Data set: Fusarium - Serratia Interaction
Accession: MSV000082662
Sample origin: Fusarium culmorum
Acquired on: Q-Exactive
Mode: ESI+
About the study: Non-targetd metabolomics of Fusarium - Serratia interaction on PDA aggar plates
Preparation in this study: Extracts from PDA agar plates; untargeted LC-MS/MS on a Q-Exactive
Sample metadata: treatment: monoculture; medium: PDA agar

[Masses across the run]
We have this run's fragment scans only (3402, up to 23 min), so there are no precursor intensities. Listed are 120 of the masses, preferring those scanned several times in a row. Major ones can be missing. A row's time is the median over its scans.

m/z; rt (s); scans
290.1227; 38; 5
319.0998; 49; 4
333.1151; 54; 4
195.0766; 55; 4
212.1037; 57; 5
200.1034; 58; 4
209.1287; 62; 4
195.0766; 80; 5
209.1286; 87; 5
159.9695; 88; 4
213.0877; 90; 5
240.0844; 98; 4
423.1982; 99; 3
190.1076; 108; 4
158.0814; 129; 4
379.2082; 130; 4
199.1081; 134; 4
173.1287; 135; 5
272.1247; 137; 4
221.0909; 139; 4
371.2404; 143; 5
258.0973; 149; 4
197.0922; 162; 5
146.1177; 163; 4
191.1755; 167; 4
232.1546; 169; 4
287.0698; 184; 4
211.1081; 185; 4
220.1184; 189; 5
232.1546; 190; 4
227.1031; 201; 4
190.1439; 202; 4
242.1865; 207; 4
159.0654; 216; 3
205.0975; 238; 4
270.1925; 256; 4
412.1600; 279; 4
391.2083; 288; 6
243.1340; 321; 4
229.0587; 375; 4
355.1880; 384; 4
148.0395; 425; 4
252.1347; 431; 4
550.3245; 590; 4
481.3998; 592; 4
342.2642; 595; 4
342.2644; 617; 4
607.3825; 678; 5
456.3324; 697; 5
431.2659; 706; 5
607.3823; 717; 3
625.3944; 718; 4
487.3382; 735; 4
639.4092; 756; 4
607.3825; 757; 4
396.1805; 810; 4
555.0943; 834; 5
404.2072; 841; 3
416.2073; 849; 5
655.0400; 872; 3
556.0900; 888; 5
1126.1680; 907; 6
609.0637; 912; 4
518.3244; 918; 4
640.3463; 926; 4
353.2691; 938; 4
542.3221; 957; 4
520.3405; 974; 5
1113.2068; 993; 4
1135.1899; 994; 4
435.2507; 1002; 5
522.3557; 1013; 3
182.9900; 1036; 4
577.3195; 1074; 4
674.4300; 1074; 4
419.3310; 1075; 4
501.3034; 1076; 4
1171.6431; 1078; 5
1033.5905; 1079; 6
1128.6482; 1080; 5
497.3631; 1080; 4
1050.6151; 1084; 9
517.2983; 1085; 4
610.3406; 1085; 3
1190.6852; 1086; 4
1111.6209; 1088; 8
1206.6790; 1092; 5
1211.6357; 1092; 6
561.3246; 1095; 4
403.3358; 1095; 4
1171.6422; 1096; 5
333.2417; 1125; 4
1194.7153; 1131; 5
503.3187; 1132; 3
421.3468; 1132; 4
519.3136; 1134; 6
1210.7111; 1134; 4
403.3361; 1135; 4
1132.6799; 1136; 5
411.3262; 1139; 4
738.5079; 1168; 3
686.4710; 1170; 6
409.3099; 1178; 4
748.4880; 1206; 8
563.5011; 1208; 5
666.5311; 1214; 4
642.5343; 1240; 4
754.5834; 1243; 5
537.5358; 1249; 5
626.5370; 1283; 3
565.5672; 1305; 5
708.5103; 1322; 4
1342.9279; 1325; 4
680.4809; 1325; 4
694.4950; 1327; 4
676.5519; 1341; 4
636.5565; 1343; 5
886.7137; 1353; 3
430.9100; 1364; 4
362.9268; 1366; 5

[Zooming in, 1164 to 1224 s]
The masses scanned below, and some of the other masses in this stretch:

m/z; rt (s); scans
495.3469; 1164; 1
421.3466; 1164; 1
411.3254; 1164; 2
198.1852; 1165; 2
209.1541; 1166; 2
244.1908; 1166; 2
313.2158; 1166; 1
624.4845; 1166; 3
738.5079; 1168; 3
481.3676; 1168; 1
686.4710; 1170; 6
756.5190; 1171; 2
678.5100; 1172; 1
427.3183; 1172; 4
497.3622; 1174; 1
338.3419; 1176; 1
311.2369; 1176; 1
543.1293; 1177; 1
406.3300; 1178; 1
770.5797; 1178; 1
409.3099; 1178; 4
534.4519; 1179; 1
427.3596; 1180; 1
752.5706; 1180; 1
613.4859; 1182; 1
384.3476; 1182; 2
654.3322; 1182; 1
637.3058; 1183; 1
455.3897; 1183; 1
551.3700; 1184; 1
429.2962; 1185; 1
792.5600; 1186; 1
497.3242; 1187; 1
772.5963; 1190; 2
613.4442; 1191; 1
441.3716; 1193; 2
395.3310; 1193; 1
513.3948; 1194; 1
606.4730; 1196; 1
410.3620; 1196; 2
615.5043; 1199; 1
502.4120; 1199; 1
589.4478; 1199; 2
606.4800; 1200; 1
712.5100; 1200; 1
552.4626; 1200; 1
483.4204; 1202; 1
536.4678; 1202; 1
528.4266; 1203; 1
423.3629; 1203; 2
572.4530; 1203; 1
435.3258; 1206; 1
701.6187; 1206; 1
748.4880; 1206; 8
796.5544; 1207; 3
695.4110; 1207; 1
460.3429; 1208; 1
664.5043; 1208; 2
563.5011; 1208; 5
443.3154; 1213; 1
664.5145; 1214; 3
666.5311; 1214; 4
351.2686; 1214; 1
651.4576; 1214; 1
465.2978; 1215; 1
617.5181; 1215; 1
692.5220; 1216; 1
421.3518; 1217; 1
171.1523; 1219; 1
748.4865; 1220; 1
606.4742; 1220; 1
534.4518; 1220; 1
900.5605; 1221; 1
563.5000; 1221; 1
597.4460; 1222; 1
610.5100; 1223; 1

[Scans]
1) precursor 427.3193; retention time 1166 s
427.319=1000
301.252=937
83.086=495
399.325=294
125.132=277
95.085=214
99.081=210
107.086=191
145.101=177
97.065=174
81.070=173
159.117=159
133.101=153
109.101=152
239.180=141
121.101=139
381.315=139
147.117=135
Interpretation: Ion formula probably C28H43O3+. This scan alone may not settle the call.
Assigned peaks: 427.319 precursor; 399.325 C27H43O2+ (loss of CO); 381.315 C27H41O+ (loss of CH2O2); 301.252 C21H33O+; 239.180 C18H23+; 159.117 C12H15+; 147.117 C11H15+; 145.101 C11H13+; 133.101 C10H13+; 125.132 C9H17+; 121.101 C9H13+; 109.101 C8H13+; 107.086 C8H11+; 99.081 C6H11O+; 97.065 C6H9O+; 95.085 C7H11+; 83.086 C6H11+; 81.070 C6H9+

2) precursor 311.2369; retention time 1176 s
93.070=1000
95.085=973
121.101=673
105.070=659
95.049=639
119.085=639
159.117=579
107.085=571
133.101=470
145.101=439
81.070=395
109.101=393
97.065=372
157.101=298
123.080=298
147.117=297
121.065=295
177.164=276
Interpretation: Composition C22H31O+; not identified further.
Candidates, with the chance of each: Desogestrel, C#CC1(O)CCC2C3CCC4=CCCCC4C3C(=C)CC21CC as [M+H]+ 0.07; CC(C=CC=C(C)C1=CC2=C(C)CCCC2(C)CCC1)=CC=O as [M+H]+ 0.07; CC(C=CC=C(C)C1=CC2=C(CCC1)CCCC2(C)C)=CC=O as [M+H]+ 0.06; CC12Cc3cocc3CC1CCC1C2CCC2(C)C1CCC2(C)O as [M+H-H2O]+ 0.04; other 0.76
Assigned peaks: 177.164 C13H21+; 159.117 C12H15+; 157.101 C12H13+; 147.117 C11H15+; 145.101 C11H13+; 133.101 C10H13+; 123.080 C8H11O+; 121.101 C9H13+; 121.065 C8H9O+; 119.085 C9H11+; 109.101 C8H13+; 107.085 C8H11+; 105.070 C8H9+; 97.065 C6H9O+; 95.085 C7H11+; 95.049 C6H7O+; 93.070 C7H9+; 81.070 C6H9+

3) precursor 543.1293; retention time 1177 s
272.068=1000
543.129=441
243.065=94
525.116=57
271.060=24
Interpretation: Composition C30H23O10+; not identified further.
Assigned peaks: 543.129 precursor; 525.116 C30H21O9+ (loss of H2O); 272.068 C15H12O5+•; 243.065 C14H11O4+

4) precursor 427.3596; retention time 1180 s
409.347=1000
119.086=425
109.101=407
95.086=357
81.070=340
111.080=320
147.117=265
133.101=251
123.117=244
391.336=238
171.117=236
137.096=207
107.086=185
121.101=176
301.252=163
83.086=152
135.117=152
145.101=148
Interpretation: Composition C29H47O2+; not identified further. Class: Steroids and steroid derivatives.
Assigned peaks: 409.347 C29H45O+ (loss of H2O); 391.336 C29H43+ (loss of 2 H2O); 301.252 C21H33O+; 171.117 C13H15+; 147.117 C11H15+; 145.101 C11H13+; 137.096 C9H13O+; 135.117 C10H15+; 133.101 C10H13+; 123.117 C9H15+; 121.101 C9H13+; 119.086 C9H11+; 111.080 C7H11O+; 109.101 C8H13+; 107.086 C8H11+; 95.086 C7H11+; 83.086 C6H11+; 81.070 C6H9+

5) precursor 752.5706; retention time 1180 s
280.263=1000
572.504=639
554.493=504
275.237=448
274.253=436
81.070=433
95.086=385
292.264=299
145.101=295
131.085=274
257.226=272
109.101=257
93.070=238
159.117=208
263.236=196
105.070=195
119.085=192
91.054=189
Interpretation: Probably HexCer 37:4;O3, C43H77NO9, as [M+H]+.
Assigned peaks: 572.504 C37H66NO3+; 554.493 C37H64NO2+; 292.264 C19H34NO+; 280.263 C18H34NO+; 275.237 C19H31O+; 274.253 C19H32N+; 263.236 C18H31O+; 257.226 C19H29+; 159.117 C12H15+; 145.101 C11H13+; 131.085 C10H11+; 119.085 C9H11+; 109.101 C8H13+; 105.070 C8H9+; 95.086 C7H11+; 93.070 C7H9+; 91.054 C7H7+; 81.070 C6H9+

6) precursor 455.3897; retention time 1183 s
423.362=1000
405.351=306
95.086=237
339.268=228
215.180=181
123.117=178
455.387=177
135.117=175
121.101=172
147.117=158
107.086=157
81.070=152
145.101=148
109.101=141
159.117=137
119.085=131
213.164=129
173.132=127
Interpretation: The ion is best explained as C31H51O2+.
Assigned peaks: 455.387 precursor; 423.362 C30H47O+ (loss of CH4O); 405.351 C30H45+; 339.268 C24H35O+; 215.180 C16H23+; 213.164 C16H21+; 173.132 C13H17+; 159.117 C12H15+; 147.117 C11H15+; 145.101 C11H13+; 135.117 C10H15+; 123.117 C9H15+; 121.101 C9H13+; 119.085 C9H11+; 109.101 C8H13+; 107.086 C8H11+; 95.086 C7H11+; 81.070 C6H9+

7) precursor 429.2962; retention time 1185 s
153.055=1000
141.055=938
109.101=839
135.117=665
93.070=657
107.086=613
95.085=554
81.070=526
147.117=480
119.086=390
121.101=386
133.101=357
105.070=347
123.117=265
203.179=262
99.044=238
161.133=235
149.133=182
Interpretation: Level 4: C25H42O4 | [M+Na]+.
Assigned peaks: 203.179 C15H23+; 161.133 C12H17+; 153.055 C8H9O3+; 149.133 C11H17+; 147.117 C11H15+; 141.055 C7H9O3+; 135.117 C10H15+; 133.101 C10H13+; 123.117 C9H15+; 121.101 C9H13+; 119.086 C9H11+; 109.101 C8H13+; 107.086 C8H11+; 105.070 C8H9+; 99.044 C5H7O2+; 95.085 C7H11+; 93.070 C7H9+; 81.070 C6H9+

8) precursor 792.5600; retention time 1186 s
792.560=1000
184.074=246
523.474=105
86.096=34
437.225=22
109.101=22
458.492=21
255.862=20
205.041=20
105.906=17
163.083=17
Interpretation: Small ions: 109.101 C8H13+, 86.096 C5H12N+. No confident formula. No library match.

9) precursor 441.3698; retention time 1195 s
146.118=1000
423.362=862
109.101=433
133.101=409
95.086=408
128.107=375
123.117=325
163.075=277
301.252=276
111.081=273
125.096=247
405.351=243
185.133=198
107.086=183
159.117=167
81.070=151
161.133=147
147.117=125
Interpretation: Small ions: 161.133 C12H17+, 159.117 C12H15+, 147.117 C11H15+, 133.101 C10H13+, 123.117 C9H15+, 111.081 C7H11O+, 109.101 C8H13+, 107.086 C8H11+, 95.086 C7H11+, 81.070 C6H9+. No confident formula. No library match.

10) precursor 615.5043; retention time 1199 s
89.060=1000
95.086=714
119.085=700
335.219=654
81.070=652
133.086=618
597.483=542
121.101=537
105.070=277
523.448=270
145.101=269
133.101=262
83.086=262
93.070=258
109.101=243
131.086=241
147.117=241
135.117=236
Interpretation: Small ions: 147.117 C11H15+, 145.101 C11H13+, 135.117 C10H15+, 133.101 C10H13+, 131.086 C10H11+, 121.101 C9H13+, 119.085 C9H11+, 109.101 C8H13+, 105.070 C8H9+, 95.086 C7H11+, 93.070 C7H9+, 89.060 C4H9O2+, 83.086 C6H11+, 81.070 C6H9+. No confident formula. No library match.

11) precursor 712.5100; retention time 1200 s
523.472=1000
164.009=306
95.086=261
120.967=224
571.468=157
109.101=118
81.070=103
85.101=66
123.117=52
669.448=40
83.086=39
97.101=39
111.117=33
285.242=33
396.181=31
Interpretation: [M+NH4]+ of PG 30:0, C36H71O10P (rule-based lipid annotation).
Assigned peaks: 523.472 C33H63O4+; 123.117 C9H15+; 109.101 C8H13+; 95.086 C7H11+; 85.101 C6H13+; 81.070 C6H9+

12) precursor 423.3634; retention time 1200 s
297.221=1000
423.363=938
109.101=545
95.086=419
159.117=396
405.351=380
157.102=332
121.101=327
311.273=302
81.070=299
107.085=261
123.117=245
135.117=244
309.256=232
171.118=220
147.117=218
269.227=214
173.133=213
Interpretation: Composition C30H47O+; not identified further.
Assigned peaks: 423.363 precursor; 405.351 C30H45+ (loss of H2O); 311.273 C23H35+; 309.256 C23H33+; 297.221 C21H29O+; 269.227 C20H29+; 173.133 C13H17+; 171.118 C13H15+; 159.117 C12H15+; 157.102 C12H13+; 147.117 C11H15+; 135.117 C10H15+; 123.117 C9H15+; 121.101 C9H13+; 109.101 C8H13+; 107.085 C8H11+; 95.086 C7H11+; 81.070 C6H9+

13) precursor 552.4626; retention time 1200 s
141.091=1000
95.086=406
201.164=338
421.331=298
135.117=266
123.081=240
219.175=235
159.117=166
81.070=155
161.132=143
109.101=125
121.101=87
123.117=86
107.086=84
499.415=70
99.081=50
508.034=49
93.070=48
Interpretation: C33H62NO5+; most likely C33H58O5 as [M+NH4]+. No structure assigned.
Assigned peaks: 499.415 C33H55O3+ (loss of 2 H2O + NH3); 421.331 C26H45O4+; 219.175 C15H23O+; 201.164 C15H21+; 161.132 C12H17+; 159.117 C12H15+; 141.091 C8H13O2+; 135.117 C10H15+; 123.117 C9H15+; 123.081 C8H11O+; 121.101 C9H13+; 109.101 C8H13+; 107.086 C8H11+; 99.081 C6H11O+; 95.086 C7H11+; 93.070 C7H9+; 81.070 C6H9+

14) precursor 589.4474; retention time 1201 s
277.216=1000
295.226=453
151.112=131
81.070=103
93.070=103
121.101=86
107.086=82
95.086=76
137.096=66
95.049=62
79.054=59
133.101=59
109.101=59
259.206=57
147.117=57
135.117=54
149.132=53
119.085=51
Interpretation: Composition C36H61O6+; not identified further.
Assigned peaks: 295.226 C18H31O3+; 277.216 C18H29O2+; 259.206 C18H27O+; 151.112 C10H15O+; 149.132 C11H17+; 147.117 C11H15+; 137.096 C9H13O+; 135.117 C10H15+; 133.101 C10H13+; 121.101 C9H13+; 119.085 C9H11+; 109.101 C8H13+; 107.086 C8H11+; 95.086 C7H11+; 95.049 C6H7O+; 93.070 C7H9+; 81.070 C6H9+; 79.054 C6H7+

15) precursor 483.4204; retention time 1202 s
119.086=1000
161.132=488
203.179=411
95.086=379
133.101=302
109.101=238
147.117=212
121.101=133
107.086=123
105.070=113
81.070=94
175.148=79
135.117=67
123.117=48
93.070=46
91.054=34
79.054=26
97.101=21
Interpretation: Ion formula probably C33H55O2+.
Assigned peaks: 203.179 C15H23+; 175.148 C13H19+; 161.132 C12H17+; 147.117 C11H15+; 135.117 C10H15+; 133.101 C10H13+; 123.117 C9H15+; 121.101 C9H13+; 119.086 C9H11+; 109.101 C8H13+; 107.086 C8H11+; 105.070 C8H9+; 95.086 C7H11+; 93.070 C7H9+; 81.070 C6H9+

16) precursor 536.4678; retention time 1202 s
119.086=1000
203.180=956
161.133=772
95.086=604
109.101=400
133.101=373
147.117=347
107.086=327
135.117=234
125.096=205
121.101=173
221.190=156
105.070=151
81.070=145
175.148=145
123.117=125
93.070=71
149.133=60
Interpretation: C33H62NO4+; most likely C33H58O4 as [M+NH4]+. No structure assigned.
Assigned peaks: 221.190 C15H25O+; 203.180 C15H23+; 175.148 C13H19+; 161.133 C12H17+; 149.133 C11H17+; 147.117 C11H15+; 135.117 C10H15+; 133.101 C10H13+; 125.096 C8H13O+; 123.117 C9H15+; 121.101 C9H13+; 119.086 C9H11+; 109.101 C8H13+; 107.086 C8H11+; 105.070 C8H9+; 95.086 C7H11+; 93.070 C7H9+; 81.070 C6H9+

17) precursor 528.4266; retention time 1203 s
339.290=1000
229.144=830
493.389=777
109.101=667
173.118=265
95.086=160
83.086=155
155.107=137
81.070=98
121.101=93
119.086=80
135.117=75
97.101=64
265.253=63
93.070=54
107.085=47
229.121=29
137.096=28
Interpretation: C30H58NO6+; most likely C30H54O6 as [M+NH4]+. No structure assigned.
Assigned peaks: 493.389 C30H53O5+ (loss of H2O + NH3); 339.290 C21H39O3+; 265.253 C18H33O+; 229.144 C12H21O4+; 173.118 C9H17O3+; 155.107 C9H15O2+; 135.117 C10H15+; 121.101 C9H13+; 119.086 C9H11+; 109.101 C8H13+; 107.085 C8H11+; 97.101 C7H13+; 95.086 C7H11+; 93.070 C7H9+; 83.086 C6H11+; 81.070 C6H9+

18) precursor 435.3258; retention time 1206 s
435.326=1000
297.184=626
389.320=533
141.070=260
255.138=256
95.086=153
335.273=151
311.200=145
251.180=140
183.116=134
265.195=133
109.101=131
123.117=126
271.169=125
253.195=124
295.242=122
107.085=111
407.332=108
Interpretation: Composition C30H43O2+; not identified further.
Assigned peaks: 435.326 precursor; 407.332 C29H43O+ (loss of CO); 389.320 C29H41+ (loss of CH2O2); 335.273 C25H35+; 311.200 C21H27O2+; 297.184 C20H25O2+; 295.242 C22H31+; 271.169 C18H23O2+; 265.195 C20H25+; 255.138 C17H19O2+; 253.195 C19H25+; 251.180 C19H23+; 183.116 C14H15+; 141.070 C11H9+; 123.117 C9H15+; 109.101 C8H13+; 107.085 C8H11+; 95.086 C7H11+

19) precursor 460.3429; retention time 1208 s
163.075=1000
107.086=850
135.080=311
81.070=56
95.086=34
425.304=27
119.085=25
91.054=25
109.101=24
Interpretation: Composition C28H46NO4+; not identified further. Class: Fatty Acyls.
Assigned peaks: 163.075 C10H11O2+; 135.080 C9H11O+; 107.086 C8H11+; 81.070 C6H9+

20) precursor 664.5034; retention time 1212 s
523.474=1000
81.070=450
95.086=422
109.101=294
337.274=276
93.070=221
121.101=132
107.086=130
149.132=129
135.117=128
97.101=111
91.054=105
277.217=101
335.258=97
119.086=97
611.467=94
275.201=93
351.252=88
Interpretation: Small ions: 149.132 C11H17+, 135.117 C10H15+, 121.101 C9H13+, 119.086 C9H11+, 109.101 C8H13+, 107.086 C8H11+, 97.101 C7H13+, 95.086 C7H11+, 93.070 C7H9+, 91.054 C7H7+, 81.070 C6H9+. Formula candidates: C35H70NO10+ 0.08. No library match.

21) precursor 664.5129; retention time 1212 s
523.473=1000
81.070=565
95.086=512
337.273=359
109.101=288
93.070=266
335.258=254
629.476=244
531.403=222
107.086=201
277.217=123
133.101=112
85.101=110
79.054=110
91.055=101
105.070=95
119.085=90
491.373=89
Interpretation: Ion formula probably C39H70NO7+.
Assigned peaks: 629.476 C39H65O6+ (loss of H2O + NH3); 531.403 C33H55O5+; 523.473 C33H63O4+; 491.373 C30H51O5+; 337.273 C21H37O3+; 335.258 C21H35O3+; 277.217 C18H29O2+; 133.101 C10H13+; 119.085 C9H11+; 109.101 C8H13+; 107.086 C8H11+; 105.070 C8H9+; 95.086 C7H11+; 93.070 C7H9+; 91.055 C7H7+; 85.101 C6H13+; 81.070 C6H9+; 79.054 C6H7+

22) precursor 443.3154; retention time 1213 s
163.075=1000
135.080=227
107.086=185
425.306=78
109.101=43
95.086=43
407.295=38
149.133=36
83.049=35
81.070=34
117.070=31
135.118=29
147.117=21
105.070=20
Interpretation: Composition C28H43O4+; not identified further.
Assigned peaks: 425.306 C28H41O3+ (loss of H2O); 163.075 C10H11O2+; 135.080 C9H11O+; 109.101 C8H13+; 107.086 C8H11+; 95.086 C7H11+

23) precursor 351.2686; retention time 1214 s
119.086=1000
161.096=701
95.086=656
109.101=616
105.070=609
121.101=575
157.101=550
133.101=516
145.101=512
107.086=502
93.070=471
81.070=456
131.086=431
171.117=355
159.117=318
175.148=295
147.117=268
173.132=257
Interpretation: Composition C25H35O+; not identified further.
Assigned peaks: 175.148 C13H19+; 173.132 C13H17+; 171.117 C13H15+; 161.096 C11H13O+; 159.117 C12H15+; 157.101 C12H13+; 147.117 C11H15+; 145.101 C11H13+; 133.101 C10H13+; 131.086 C10H11+; 121.101 C9H13+; 119.086 C9H11+; 109.101 C8H13+; 107.086 C8H11+; 105.070 C8H9+; 95.086 C7H11+; 93.070 C7H9+; 81.070 C6H9+

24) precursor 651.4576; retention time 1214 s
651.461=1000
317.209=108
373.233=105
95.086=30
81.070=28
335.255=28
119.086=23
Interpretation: Ion formula probably C39H64NaO6+.
Assigned peaks: 651.461 precursor; 373.233 C21H34NaO4+; 335.255 C19H36NaO3+; 317.209 C18H30NaO3+; 119.086 C9H11+; 95.086 C7H11+; 81.070 C6H9+

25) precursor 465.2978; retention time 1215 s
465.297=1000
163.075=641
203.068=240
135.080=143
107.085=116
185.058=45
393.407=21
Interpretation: Composition C28H42NaO4+; not identified further. This ion alone may not settle the call.
Assigned peaks: 465.297 precursor; 203.068 C10H12NaO3+; 185.058 C10H10NaO2+; 163.075 C10H11O2+; 135.080 C9H11O+; 107.085 C8H11+

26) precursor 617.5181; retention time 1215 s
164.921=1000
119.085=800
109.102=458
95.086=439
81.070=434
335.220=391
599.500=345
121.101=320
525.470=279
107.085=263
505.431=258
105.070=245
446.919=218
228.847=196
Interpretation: Small ions: 121.101 C9H13+, 119.085 C9H11+, 109.102 C8H13+, 107.085 C8H11+, 105.070 C8H9+, 95.086 C7H11+, 81.070 C6H9+. No confident formula. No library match.

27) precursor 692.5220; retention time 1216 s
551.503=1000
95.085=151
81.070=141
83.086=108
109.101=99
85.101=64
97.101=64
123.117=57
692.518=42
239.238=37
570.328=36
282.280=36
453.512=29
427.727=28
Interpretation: [M+H]+ of PE 32:0, C37H74NO8P (rule-based lipid annotation).
Assigned peaks: 692.518 precursor; 551.503 C35H67O4+; 123.117 C9H15+; 109.101 C8H13+; 97.101 C7H13+; 95.085 C7H11+; 85.101 C6H13+; 83.086 C6H11+; 81.070 C6H9+

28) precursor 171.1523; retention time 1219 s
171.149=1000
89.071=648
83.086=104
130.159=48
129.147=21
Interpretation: C9H19N2O+; most likely C9H18N2O as [M+H]+. No structure assigned.
Assigned peaks: 171.149 precursor; 89.071 C3H9N2O+ (loss of C6H10); 83.086 C6H11+ (loss of C3H8N2O)

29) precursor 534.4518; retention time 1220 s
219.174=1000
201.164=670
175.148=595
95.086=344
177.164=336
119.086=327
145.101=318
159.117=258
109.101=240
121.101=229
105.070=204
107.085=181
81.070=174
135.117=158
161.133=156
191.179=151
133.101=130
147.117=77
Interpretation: Composition C33H60NO4+; not identified further.
Assigned peaks: 219.174 C15H23O+; 201.164 C15H21+; 191.179 C14H23+; 177.164 C13H21+; 175.148 C13H19+; 161.133 C12H17+; 159.117 C12H15+; 147.117 C11H15+; 145.101 C11H13+; 135.117 C10H15+; 133.101 C10H13+; 121.101 C9H13+; 119.086 C9H11+; 109.101 C8H13+; 107.085 C8H11+; 105.070 C8H9+; 95.086 C7H11+; 81.070 C6H9+

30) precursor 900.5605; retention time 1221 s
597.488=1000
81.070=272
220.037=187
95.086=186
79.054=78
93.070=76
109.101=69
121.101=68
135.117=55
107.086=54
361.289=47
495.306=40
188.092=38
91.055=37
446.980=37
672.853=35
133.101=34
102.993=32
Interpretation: C47H83NO13P+; most likely C47H82NO13P as [M+H]+. No structure assigned.
Candidates for C47H82NO13P [M+H]+, with the chance of each: CCC=CCC=CCC=CCCCCCCCC(=O)OC(COC(=O)CCCCCCCC=CCC=CCCCCC)COP(=O)(O)OCCNCC1(O)OCC(O)C(O)C1O (in silico) 0.17; other 0.83
Assigned peaks: 220.037 C7H11NO5P+; 135.117 C10H15+; 121.101 C9H13+; 109.101 C8H13+; 107.086 C8H11+; 95.086 C7H11+; 93.070 C7H9+; 81.070 C6H9+; 79.054 C6H7+

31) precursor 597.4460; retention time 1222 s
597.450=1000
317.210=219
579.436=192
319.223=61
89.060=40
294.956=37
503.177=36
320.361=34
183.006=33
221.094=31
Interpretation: Losses from the precursor: H2O to 579.436. Formula candidates: C36H62NaO5+ 0.88; C31H62N2NaO7+ 0.11. Top candidate: [M+Na]+ of C36H62O5. If C36H62NaO5+: fragments: 579.436 C36H60NaO4+, 319.223 C18H32NaO3+. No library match.

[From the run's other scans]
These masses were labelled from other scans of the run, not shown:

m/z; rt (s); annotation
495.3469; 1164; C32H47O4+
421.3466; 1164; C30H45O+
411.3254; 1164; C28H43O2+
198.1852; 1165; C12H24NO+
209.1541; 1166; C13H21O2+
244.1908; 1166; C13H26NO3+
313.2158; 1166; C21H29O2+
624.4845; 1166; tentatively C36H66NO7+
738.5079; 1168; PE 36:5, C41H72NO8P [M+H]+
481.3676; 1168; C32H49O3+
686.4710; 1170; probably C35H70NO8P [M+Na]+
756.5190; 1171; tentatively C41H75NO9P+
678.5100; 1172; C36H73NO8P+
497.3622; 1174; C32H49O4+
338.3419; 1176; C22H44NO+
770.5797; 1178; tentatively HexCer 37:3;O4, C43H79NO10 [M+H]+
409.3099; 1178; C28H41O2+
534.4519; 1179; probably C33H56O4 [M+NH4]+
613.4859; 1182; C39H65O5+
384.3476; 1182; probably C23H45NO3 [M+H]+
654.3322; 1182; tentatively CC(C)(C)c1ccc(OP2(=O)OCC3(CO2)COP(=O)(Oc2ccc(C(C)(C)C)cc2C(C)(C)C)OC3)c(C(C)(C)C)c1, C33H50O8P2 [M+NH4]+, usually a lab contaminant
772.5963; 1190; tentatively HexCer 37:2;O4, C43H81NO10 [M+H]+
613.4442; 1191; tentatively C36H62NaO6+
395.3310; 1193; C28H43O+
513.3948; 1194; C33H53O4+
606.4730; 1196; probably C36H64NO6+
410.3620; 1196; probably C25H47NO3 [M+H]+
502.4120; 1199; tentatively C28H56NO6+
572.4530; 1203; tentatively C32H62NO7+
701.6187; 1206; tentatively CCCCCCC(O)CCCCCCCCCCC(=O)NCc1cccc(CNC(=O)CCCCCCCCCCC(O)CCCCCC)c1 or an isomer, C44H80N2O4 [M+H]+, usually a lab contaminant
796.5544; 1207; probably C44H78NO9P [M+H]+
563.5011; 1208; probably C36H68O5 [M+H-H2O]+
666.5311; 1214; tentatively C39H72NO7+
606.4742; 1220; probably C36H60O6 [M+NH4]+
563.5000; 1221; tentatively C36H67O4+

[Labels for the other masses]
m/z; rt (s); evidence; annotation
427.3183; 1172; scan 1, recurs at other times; tentatively C28H43O3+ (perhaps background, or a peak's tail)
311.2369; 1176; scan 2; C22H31O+
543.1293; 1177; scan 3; C30H23O10+
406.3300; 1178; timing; probably [M+Na]+ of the molecule that gives 384.3476 (C23H45NO3)
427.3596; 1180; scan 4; C29H47O2+
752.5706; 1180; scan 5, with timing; likely HexCer 37:4;O3, C43H77NO9 [M+H]+, though it may just be [M+H-H2O]+ of the molecule that gives 770.5797 (tentatively HexCer 37:3;O4)
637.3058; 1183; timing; probably [M+H]+ of the molecule that gives 654.3322 (C33H50O8P2), usually a lab contaminant
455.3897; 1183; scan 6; C31H51O2+
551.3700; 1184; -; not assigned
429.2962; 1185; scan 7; probably C25H42O4 [M+Na]+
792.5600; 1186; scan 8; not assigned
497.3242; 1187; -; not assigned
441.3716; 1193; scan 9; not assigned
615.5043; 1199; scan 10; not assigned
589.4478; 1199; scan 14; C36H61O6+
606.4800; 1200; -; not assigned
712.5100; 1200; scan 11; PG 30:0 or its isomer BMP, C36H71O10P [M+NH4]+
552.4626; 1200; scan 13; probably C33H58O5 [M+NH4]+
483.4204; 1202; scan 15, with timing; probably [M+H-2H2O]+ of the molecule that gives 536.4678 (C33H58O4)
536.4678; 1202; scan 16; probably C33H58O4 [M+NH4]+
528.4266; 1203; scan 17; probably C30H54O6 [M+NH4]+
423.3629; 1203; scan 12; C30H47O+
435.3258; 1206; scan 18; C30H43O2+
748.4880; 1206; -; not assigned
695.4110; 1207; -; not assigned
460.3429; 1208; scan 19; C28H46NO4+
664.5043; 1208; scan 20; not assigned
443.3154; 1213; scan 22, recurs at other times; C28H43O4+ (perhaps background, or a peak's tail)
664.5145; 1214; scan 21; tentatively C39H70NO7+
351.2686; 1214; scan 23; C25H35O+
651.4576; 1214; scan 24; tentatively C39H64NaO6+
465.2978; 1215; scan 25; probably C28H42NaO4+
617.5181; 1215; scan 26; not assigned
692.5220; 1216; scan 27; PE 32:0, C37H74NO8P [M+H]+
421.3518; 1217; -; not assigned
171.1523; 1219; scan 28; probably C9H18N2O [M+H]+
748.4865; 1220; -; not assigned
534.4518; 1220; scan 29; C33H60NO4+
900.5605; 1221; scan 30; probably C47H82NO13P [M+H]+
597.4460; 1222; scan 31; not assigned
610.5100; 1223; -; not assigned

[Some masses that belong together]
- At 1182 s, 2 masses probably come from one molecule, C23H45NO3: 384.3476 [M+H]+ and 406.3300 [M+Na]+.
- At 1182 s, 2 masses probably come from one molecule, tentatively CC(C)(C)c1ccc(OP2(=O)OCC3(CO2)COP(=O)(Oc2ccc(C(C)(C)C)cc2C(C)(C)C)OC3)c(C(C)(C)C)c1 (C33H50O8P2), usually a lab contaminant: 654.3322 [M+NH4]+ and 637.3058 [M+H]+.
- At 1202 s, 2 masses probably come from one molecule, C33H58O4: 536.4678 [M+NH4]+ and 483.4204 [M+H-2H2O]+.